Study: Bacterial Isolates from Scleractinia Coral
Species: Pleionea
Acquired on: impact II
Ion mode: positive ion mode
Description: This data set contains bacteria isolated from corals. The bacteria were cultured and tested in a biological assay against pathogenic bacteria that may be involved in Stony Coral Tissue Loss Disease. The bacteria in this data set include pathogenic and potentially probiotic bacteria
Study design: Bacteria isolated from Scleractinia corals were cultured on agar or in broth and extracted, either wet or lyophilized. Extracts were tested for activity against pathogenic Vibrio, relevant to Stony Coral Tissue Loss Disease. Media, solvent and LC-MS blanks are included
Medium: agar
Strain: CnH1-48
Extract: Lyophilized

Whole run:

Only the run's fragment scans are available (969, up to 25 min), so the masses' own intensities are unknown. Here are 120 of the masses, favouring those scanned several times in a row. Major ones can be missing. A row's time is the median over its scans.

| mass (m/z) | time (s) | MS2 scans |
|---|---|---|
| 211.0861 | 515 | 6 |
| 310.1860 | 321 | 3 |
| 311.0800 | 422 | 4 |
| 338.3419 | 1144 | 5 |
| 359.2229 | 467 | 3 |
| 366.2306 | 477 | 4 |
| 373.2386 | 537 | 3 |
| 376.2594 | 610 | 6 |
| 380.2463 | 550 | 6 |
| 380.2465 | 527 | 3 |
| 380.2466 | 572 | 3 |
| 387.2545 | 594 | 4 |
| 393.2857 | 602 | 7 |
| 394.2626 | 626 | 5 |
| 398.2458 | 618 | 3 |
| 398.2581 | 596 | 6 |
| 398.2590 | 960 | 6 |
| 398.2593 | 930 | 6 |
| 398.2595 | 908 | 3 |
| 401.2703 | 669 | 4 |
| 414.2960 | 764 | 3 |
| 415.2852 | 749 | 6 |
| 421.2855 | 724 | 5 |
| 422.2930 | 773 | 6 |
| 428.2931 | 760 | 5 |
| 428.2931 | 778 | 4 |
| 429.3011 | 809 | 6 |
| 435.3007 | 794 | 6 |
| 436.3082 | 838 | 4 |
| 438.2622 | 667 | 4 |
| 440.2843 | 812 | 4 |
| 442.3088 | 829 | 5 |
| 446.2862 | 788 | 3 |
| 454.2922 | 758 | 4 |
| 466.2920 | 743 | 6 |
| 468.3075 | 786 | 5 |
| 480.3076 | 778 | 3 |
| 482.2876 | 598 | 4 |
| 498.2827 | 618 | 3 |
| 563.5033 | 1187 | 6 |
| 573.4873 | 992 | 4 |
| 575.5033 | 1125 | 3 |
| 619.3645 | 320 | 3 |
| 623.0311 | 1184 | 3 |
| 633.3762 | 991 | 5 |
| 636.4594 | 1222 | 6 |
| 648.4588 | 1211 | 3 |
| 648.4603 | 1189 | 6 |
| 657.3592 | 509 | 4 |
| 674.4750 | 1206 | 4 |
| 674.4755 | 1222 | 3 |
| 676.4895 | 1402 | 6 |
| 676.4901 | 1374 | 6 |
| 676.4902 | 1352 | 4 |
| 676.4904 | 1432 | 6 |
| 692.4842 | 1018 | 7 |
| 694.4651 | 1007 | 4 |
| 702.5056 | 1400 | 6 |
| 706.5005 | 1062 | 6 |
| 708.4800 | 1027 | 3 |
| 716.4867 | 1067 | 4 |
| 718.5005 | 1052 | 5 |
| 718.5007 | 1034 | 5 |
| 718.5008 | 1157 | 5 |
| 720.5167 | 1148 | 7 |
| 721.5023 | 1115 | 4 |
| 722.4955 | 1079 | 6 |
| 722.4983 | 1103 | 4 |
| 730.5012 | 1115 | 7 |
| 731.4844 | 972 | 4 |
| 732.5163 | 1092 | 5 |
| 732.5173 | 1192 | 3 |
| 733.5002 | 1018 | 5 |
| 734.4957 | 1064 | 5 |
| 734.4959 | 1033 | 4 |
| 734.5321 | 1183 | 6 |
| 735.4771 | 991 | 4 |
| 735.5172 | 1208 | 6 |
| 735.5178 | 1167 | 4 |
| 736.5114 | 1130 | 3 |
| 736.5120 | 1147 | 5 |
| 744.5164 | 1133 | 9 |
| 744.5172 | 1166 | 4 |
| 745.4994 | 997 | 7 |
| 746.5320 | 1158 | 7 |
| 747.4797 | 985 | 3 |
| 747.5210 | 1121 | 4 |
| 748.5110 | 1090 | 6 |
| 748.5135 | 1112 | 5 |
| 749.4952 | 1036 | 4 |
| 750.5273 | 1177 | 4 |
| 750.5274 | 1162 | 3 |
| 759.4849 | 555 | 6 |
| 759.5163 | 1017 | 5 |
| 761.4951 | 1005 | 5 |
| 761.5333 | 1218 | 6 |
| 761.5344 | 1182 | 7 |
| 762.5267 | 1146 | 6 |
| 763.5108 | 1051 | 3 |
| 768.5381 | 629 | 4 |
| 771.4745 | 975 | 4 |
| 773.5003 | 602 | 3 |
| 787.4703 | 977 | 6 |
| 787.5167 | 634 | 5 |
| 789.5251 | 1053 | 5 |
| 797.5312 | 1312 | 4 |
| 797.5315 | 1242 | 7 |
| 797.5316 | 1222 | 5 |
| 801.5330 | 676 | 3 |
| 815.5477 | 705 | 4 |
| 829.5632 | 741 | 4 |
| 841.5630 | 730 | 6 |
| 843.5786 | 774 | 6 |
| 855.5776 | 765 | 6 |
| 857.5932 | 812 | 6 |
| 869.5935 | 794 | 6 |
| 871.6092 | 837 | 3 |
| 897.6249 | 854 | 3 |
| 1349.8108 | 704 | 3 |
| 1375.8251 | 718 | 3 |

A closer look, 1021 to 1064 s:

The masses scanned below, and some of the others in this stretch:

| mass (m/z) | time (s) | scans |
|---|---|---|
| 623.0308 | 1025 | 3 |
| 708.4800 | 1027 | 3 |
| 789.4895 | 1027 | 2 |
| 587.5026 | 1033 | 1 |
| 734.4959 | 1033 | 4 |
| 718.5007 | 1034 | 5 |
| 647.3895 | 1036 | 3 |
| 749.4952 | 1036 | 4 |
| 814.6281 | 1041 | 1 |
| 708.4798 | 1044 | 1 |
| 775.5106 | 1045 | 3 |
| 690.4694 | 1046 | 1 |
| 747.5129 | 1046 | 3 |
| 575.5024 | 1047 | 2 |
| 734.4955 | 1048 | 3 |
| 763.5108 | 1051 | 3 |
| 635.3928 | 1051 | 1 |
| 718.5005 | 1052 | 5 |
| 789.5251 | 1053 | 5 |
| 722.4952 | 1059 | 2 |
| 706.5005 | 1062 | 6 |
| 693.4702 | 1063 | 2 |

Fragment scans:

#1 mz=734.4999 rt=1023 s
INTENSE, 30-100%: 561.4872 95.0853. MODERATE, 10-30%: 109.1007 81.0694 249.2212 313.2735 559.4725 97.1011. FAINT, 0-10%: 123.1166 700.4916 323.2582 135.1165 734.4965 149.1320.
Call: Best ion formula, uncertain: C38H73NO10P+. A better scan would help confirm this.
Fragment ions: 734.4965 = precursor; 561.4872 = C36H65O4+ (loss of C2H8NO6P); 559.4725 = C36H63O4+; 323.2582 = C20H35O3+; 313.2735 = C19H37O3+; 249.2212 = C17H29O+; 149.1320 = C11H17+; 135.1165 = C10H15+; 123.1166 = C9H15+; 109.1007 = C8H13+; 97.1011 = C7H13+; 95.0853 = C7H11+; 81.0694 = C6H9+

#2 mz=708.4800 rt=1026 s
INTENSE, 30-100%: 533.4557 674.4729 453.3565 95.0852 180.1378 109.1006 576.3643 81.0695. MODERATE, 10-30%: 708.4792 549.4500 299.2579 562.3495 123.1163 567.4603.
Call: A weak lead: PE 31:1;O2, C36H70NO10P, [M+H]+.
Fragment ions: 708.4792 = precursor; 576.3643 = C29H55NO8P+ (loss of C7H16O2); 567.4603 = C34H63O6+ (loss of C2H8NO4P); 562.3495 = C28H53NO8P+ (loss of C8H18O2); 549.4500 = C34H61O5+; 533.4557 = C34H61O4+; 453.3565 = C27H49O5+; 299.2579 = C18H35O3+; 180.1378 = C11H18NO+; 123.1163 = C9H15+; 109.1006 = C8H13+; 95.0852 = C7H11+; 81.0695 = C6H9+

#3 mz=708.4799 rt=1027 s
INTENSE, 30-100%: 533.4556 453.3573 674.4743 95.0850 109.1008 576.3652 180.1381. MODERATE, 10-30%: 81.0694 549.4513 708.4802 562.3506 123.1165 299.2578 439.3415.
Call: A weak lead: PE 31:1;O2, C36H70NO10P, [M+H]+.
Fragment ions: 708.4802 = precursor; 576.3652 = C29H55NO8P+ (loss of C7H16O2); 562.3506 = C28H53NO8P+ (loss of C8H18O2); 549.4513 = C34H61O5+; 533.4556 = C34H61O4+; 453.3573 = C27H49O5+; 439.3415 = C26H47O5+; 299.2578 = C18H35O3+; 180.1381 = C11H18NO+; 123.1165 = C9H15+; 109.1008 = C8H13+; 95.0850 = C7H11+; 81.0694 = C6H9+

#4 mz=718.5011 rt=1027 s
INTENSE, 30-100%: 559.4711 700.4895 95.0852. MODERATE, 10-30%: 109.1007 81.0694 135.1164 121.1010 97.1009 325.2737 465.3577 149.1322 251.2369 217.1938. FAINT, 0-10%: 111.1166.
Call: Ranked ion formulas (unconfirmed): C38H73NO9P+, score 0.59; C40H68N3O8+, score 0.21; C45H68NO6+, score 0.18. If right, neutral C38H72NO9P, [M+H]+. If C38H73NO9P+: fragments: 700.4895 C38H71NO8P+, 559.4711 C36H63O4+, 465.3577 C28H49O5+, 325.2737 C20H37O3+, 251.2369 C17H31O+, 217.1938 C16H25+, 149.1322 C11H17+, 135.1164 C10H15+, 121.1010 C9H13+, 111.1166 C8H15+, 109.1007 C8H13+, 97.1009 C7H13+, 95.0852 C7H11+, 81.0694 C6H9+. Precursor loses H2O to 700.4895.

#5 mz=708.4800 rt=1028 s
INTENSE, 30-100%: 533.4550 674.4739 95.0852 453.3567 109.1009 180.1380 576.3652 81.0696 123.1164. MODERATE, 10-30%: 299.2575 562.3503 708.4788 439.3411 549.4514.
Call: A weak lead: PE 31:1;O2, C36H70NO10P, [M+H]+.
Fragment ions: 708.4788 = precursor; 576.3652 = C29H55NO8P+ (loss of C7H16O2); 562.3503 = C28H53NO8P+ (loss of C8H18O2); 549.4514 = C34H61O5+; 533.4550 = C34H61O4+; 453.3567 = C27H49O5+; 439.3411 = C26H47O5+; 299.2575 = C18H35O3+; 180.1380 = C11H18NO+; 123.1164 = C9H15+; 109.1009 = C8H13+; 95.0852 = C7H11+; 81.0696 = C6H9+

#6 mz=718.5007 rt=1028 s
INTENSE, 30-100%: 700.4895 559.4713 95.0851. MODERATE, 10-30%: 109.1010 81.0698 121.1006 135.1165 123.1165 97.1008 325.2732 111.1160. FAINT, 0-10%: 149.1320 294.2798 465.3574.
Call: Ranked ion formulas (unconfirmed): C38H73NO9P+, score 0.54; C45H68NO6+, score 0.23; C40H68N3O8+, score 0.15. If right, neutral C38H72NO9P, [M+H]+. If C38H73NO9P+: assigned product ions: 700.4895 C38H71NO8P+, 559.4713 C36H63O4+, 465.3574 C28H49O5+, 325.2732 C20H37O3+, 294.2798 C19H36NO+, 149.1320 C11H17+, 135.1165 C10H15+, 123.1165 C9H15+, 121.1006 C9H13+, 111.1160 C8H15+, 109.1010 C8H13+, 97.1008 C7H13+, 95.0851 C7H11+, 81.0698 C6H9+. Precursor loses H2O to 700.4895.

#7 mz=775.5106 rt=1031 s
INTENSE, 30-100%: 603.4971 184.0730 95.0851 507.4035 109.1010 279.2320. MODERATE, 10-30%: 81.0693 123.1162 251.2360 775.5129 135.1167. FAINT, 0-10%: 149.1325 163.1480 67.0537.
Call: By mass alone: 163.1480 C12H19+, 149.1325 C11H17+, 135.1167 C10H15+, 123.1162 C9H15+, 109.1010 C8H13+, 95.0851 C7H11+, 81.0693 C6H9+.

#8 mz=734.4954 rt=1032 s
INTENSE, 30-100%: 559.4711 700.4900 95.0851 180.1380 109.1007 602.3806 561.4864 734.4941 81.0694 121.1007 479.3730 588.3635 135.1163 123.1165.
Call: Best ion formula, uncertain: C38H73NO10P+.
Fragment ions: 734.4941 = precursor; 602.3806 = C31H57NO8P+ (loss of C7H16O2); 588.3635 = C30H55NO8P+ (loss of C8H18O2); 561.4864 = C36H65O4+ (loss of C2H8NO6P); 559.4711 = C36H63O4+; 479.3730 = C29H51O5+; 180.1380 = C11H18NO+; 135.1163 = C10H15+; 123.1165 = C9H15+; 121.1007 = C9H13+; 109.1007 = C8H13+; 95.0851 = C7H11+; 81.0694 = C6H9+

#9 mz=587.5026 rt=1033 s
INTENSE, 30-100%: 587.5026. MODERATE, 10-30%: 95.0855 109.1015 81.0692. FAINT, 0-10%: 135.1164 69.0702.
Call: Best ion formula, uncertain: C38H67O4+.
Fragment ions: 587.5026 = precursor; 135.1164 = C10H15+; 109.1015 = C8H13+; 95.0855 = C7H11+; 81.0692 = C6H9+; 69.0702 = C5H9+

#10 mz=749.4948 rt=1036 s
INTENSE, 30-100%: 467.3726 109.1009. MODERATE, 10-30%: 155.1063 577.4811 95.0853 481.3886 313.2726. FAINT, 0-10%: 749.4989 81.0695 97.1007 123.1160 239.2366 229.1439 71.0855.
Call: By mass alone: 123.1160 C9H15+, 109.1009 C8H13+, 97.1007 C7H13+, 95.0853 C7H11+, 81.0695 C6H9+.

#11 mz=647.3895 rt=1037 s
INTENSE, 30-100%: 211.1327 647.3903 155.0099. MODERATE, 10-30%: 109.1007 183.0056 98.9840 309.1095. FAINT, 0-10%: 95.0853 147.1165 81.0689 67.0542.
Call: Ranked ion formulas (unconfirmed): C38H56NaO7+, score 0.11. By mass alone: 109.1007 C8H13+, 95.0853 C7H11+.

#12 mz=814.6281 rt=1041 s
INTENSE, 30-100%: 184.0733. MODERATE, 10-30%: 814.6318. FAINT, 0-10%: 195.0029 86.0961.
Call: Likely the lipid PC 38:2 (C46H88NO8P, [M+H]+).
Fragment ions: 814.6318 = precursor; 184.0733 = C5H15NO4P+

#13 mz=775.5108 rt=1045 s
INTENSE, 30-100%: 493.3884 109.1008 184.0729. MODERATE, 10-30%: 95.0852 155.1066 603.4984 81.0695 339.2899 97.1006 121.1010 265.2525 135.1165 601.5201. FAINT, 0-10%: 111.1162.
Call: By mass alone: 135.1165 C10H15+, 121.1010 C9H13+, 111.1162 C8H15+, 109.1008 C8H13+, 97.1006 C7H13+, 95.0852 C7H11+, 81.0695 C6H9+.

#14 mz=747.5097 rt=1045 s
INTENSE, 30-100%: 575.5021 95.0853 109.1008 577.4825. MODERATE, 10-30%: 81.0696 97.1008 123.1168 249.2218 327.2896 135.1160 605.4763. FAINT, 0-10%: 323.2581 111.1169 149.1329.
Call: By mass alone: 149.1329 C11H17+, 135.1160 C10H15+, 123.1168 C9H15+, 111.1169 C8H15+, 109.1008 C8H13+, 97.1008 C7H13+, 95.0853 C7H11+, 81.0696 C6H9+.

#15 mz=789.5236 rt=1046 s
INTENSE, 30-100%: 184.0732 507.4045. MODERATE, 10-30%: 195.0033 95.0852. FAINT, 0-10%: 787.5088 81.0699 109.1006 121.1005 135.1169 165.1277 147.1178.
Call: By mass alone: 109.1006 C8H13+, 95.0852 C7H11+, 81.0699 C6H9+.

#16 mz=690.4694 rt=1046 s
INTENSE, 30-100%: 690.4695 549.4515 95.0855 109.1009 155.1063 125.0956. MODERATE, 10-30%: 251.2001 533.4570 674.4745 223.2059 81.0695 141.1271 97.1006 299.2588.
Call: Best ion formula, uncertain: C36H69NO9P+.
Fragment ions: 690.4695 = precursor; 549.4515 = C34H61O5+ (loss of C2H8NO4P); 533.4570 = C34H61O4+ (loss of C2H8NO5P); 299.2588 = C18H35O3+; 251.2001 = C16H27O2+; 223.2059 = C15H27O+; 155.1063 = C9H15O2+; 141.1271 = C9H17O+; 125.0956 = C8H13O+; 109.1009 = C8H13+; 97.1006 = C7H13+; 95.0855 = C7H11+; 81.0695 = C6H9+
Possible structures for C36H68NO9P [M+H]+ (probability): CCCC=CCCCCCCCC(=O)OC(COC(=O)CCCCCCCC=CCCCCCCCC)COP(=O)(O)OCC(N)O, p=0.13; other, p=0.87

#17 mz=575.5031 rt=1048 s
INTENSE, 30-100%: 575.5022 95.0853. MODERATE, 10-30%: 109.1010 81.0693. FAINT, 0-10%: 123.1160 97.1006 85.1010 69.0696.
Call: Best ion formula, uncertain: C37H67O4+. This spectrum alone may not be enough to confirm it.
Fragment ions: 575.5022 = precursor; 123.1160 = C9H15+; 109.1010 = C8H13+; 97.1006 = C7H13+; 95.0853 = C7H11+; 85.1010 = C6H13+; 81.0693 = C6H9+; 69.0696 = C5H9+

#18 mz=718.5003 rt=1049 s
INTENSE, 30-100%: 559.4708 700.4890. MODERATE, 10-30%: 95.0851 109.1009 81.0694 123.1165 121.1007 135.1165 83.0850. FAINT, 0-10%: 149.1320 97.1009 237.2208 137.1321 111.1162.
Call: Ranked ion formulas (unconfirmed): C38H73NO9P+, score 0.55; C45H68NO6+, score 0.20; C40H68N3O8+, score 0.17. If right, neutral C38H72NO9P, [M+H]+. If C38H73NO9P+: assigned product ions: 700.4890 C38H71NO8P+, 559.4708 C36H63O4+, 237.2208 C16H29O+, 149.1320 C11H17+, 137.1321 C10H17+, 135.1165 C10H15+, 123.1165 C9H15+, 121.1007 C9H13+, 111.1162 C8H15+, 109.1009 C8H13+, 97.1009 C7H13+, 95.0851 C7H11+, 83.0850 C6H11+, 81.0694 C6H9+. Precursor loses H2O to 700.4890.

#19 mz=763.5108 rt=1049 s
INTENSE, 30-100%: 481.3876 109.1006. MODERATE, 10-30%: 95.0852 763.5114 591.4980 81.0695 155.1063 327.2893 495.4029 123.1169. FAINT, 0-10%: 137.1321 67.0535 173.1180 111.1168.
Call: By mass alone: 137.1321 C10H17+, 123.1169 C9H15+, 109.1006 C8H13+, 95.0852 C7H11+, 81.0695 C6H9+.

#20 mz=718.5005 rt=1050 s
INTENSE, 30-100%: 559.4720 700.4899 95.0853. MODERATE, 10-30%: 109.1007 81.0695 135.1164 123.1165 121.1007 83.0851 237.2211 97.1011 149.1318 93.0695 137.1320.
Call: Ranked ion formulas (unconfirmed): C38H73NO9P+, score 0.55; C45H68NO6+, score 0.22; C40H68N3O8+, score 0.16. If right, neutral C38H72NO9P, [M+H]+. If C38H73NO9P+: fragment formulas: 700.4899 C38H71NO8P+, 559.4720 C36H63O4+, 237.2211 C16H29O+, 149.1318 C11H17+, 137.1320 C10H17+, 135.1164 C10H15+, 123.1165 C9H15+, 121.1007 C9H13+, 109.1007 C8H13+, 97.1011 C7H13+, 95.0853 C7H11+, 93.0695 C7H9+, 83.0851 C6H11+, 81.0695 C6H9+. Precursor loses H2O to 700.4899.

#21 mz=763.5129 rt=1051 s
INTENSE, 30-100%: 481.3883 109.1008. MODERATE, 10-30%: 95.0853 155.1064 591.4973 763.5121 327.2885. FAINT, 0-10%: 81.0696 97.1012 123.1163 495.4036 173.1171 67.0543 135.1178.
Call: By mass alone: 123.1163 C9H15+, 109.1008 C8H13+, 97.1012 C7H13+, 95.0853 C7H11+, 81.0696 C6H9+.

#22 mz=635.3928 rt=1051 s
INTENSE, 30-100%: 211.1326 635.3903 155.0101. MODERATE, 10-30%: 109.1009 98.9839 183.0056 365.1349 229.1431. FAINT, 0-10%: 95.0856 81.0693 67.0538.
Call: Ranked ion formulas (unconfirmed): C32H60O10P+, score 0.21. By mass alone: 109.1009 C8H13+, 95.0856 C7H11+.

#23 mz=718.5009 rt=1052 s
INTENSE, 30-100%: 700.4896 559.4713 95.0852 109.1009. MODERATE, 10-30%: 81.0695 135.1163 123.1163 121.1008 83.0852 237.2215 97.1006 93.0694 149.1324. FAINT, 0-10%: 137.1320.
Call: Ranked ion formulas (unconfirmed): C38H73NO9P+, score 0.54; C45H68NO6+, score 0.23; C40H68N3O8+, score 0.14. If right, neutral C38H72NO9P, [M+H]+. If C38H73NO9P+: assigned product ions: 700.4896 C38H71NO8P+, 559.4713 C36H63O4+, 237.2215 C16H29O+, 149.1324 C11H17+, 137.1320 C10H17+, 135.1163 C10H15+, 123.1163 C9H15+, 121.1008 C9H13+, 109.1009 C8H13+, 97.1006 C7H13+, 95.0852 C7H11+, 93.0694 C7H9+, 83.0852 C6H11+, 81.0695 C6H9+. Precursor loses H2O to 700.4896.

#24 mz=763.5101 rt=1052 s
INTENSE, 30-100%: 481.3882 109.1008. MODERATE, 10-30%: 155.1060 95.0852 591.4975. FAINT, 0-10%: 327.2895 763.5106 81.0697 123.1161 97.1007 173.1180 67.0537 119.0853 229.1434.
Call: By mass alone: 123.1161 C9H15+, 109.1008 C8H13+, 97.1007 C7H13+, 95.0852 C7H11+, 81.0697 C6H9+.

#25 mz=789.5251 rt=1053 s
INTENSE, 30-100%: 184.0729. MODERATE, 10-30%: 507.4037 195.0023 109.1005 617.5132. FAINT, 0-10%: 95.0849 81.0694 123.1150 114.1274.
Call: By mass alone: 109.1005 C8H13+, 95.0849 C7H11+, 81.0694 C6H9+.

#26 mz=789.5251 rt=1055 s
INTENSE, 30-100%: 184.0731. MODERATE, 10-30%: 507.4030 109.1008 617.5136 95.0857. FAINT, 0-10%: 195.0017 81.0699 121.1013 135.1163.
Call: By mass alone: 109.1008 C8H13+, 95.0857 C7H11+, 81.0699 C6H9+.

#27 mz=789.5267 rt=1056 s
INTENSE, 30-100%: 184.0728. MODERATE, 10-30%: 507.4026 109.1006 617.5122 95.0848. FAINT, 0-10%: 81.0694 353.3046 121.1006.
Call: By mass alone: 109.1006 C8H13+, 95.0848 C7H11+.

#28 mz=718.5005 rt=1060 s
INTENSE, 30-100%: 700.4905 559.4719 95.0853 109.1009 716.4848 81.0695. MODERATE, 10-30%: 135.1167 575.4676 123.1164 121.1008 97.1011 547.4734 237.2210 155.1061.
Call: Ranked ion formulas (unconfirmed): C38H73NO9P+, score 0.64; C45H68NO6+, score 0.17; C40H68N3O8+, score 0.15. If right, neutral C38H72NO9P, [M+H]+. If C38H73NO9P+: assigned ions: 700.4905 C38H71NO8P+, 575.4676 C36H63O5+, 559.4719 C36H63O4+, 547.4734 C35H63O4+, 237.2210 C16H29O+, 155.1061 C9H15O2+, 135.1167 C10H15+, 123.1164 C9H15+, 121.1008 C9H13+, 109.1009 C8H13+, 97.1011 C7H13+, 95.0853 C7H11+, 81.0695 C6H9+. Precursor loses H2O to 700.4905.

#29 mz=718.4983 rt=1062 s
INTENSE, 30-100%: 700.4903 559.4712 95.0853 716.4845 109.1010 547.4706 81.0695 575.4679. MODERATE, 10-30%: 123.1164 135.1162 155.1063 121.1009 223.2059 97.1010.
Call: Ranked ion formulas (unconfirmed): C38H73NO9P+, score 0.69; C40H68N3O8+, score 0.24. If right, neutral C38H72NO9P, [M+H]+. If C38H73NO9P+: fragments: 700.4903 C38H71NO8P+, 575.4679 C36H63O5+, 559.4712 C36H63O4+, 547.4706 C35H63O4+, 223.2059 C15H27O+, 155.1063 C9H15O2+, 135.1162 C10H15+, 123.1164 C9H15+, 121.1009 C9H13+, 109.1010 C8H13+, 97.1010 C7H13+, 95.0853 C7H11+, 81.0695 C6H9+. Precursor loses H2O to 700.4903.

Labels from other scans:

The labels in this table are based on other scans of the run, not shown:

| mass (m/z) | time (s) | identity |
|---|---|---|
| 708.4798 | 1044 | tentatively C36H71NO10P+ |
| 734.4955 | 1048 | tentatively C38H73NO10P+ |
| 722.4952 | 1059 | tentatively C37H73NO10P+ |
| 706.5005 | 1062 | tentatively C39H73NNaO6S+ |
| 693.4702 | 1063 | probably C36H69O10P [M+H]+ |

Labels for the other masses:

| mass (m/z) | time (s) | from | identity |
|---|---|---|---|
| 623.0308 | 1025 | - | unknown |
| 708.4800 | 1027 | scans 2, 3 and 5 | tentatively PE 31:1;O2, C36H70NO10P [M+H]+ |
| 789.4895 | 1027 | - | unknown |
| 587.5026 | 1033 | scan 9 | tentatively C38H67O4+ |
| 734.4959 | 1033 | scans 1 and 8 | tentatively C38H73NO10P+ |
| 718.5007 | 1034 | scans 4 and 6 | unknown |
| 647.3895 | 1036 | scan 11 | unknown |
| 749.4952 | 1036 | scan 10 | unknown |
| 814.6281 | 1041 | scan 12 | likely PC 38:2, C46H88NO8P [M+H]+ |
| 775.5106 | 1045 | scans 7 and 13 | unknown |
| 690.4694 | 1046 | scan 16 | tentatively C36H69NO9P+ |
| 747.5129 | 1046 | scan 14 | unknown |
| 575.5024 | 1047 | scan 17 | tentatively C37H67O4+ |
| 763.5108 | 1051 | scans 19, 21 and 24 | unknown |
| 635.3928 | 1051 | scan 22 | unknown |
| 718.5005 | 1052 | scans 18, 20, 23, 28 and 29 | unknown |
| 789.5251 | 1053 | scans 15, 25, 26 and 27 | unknown |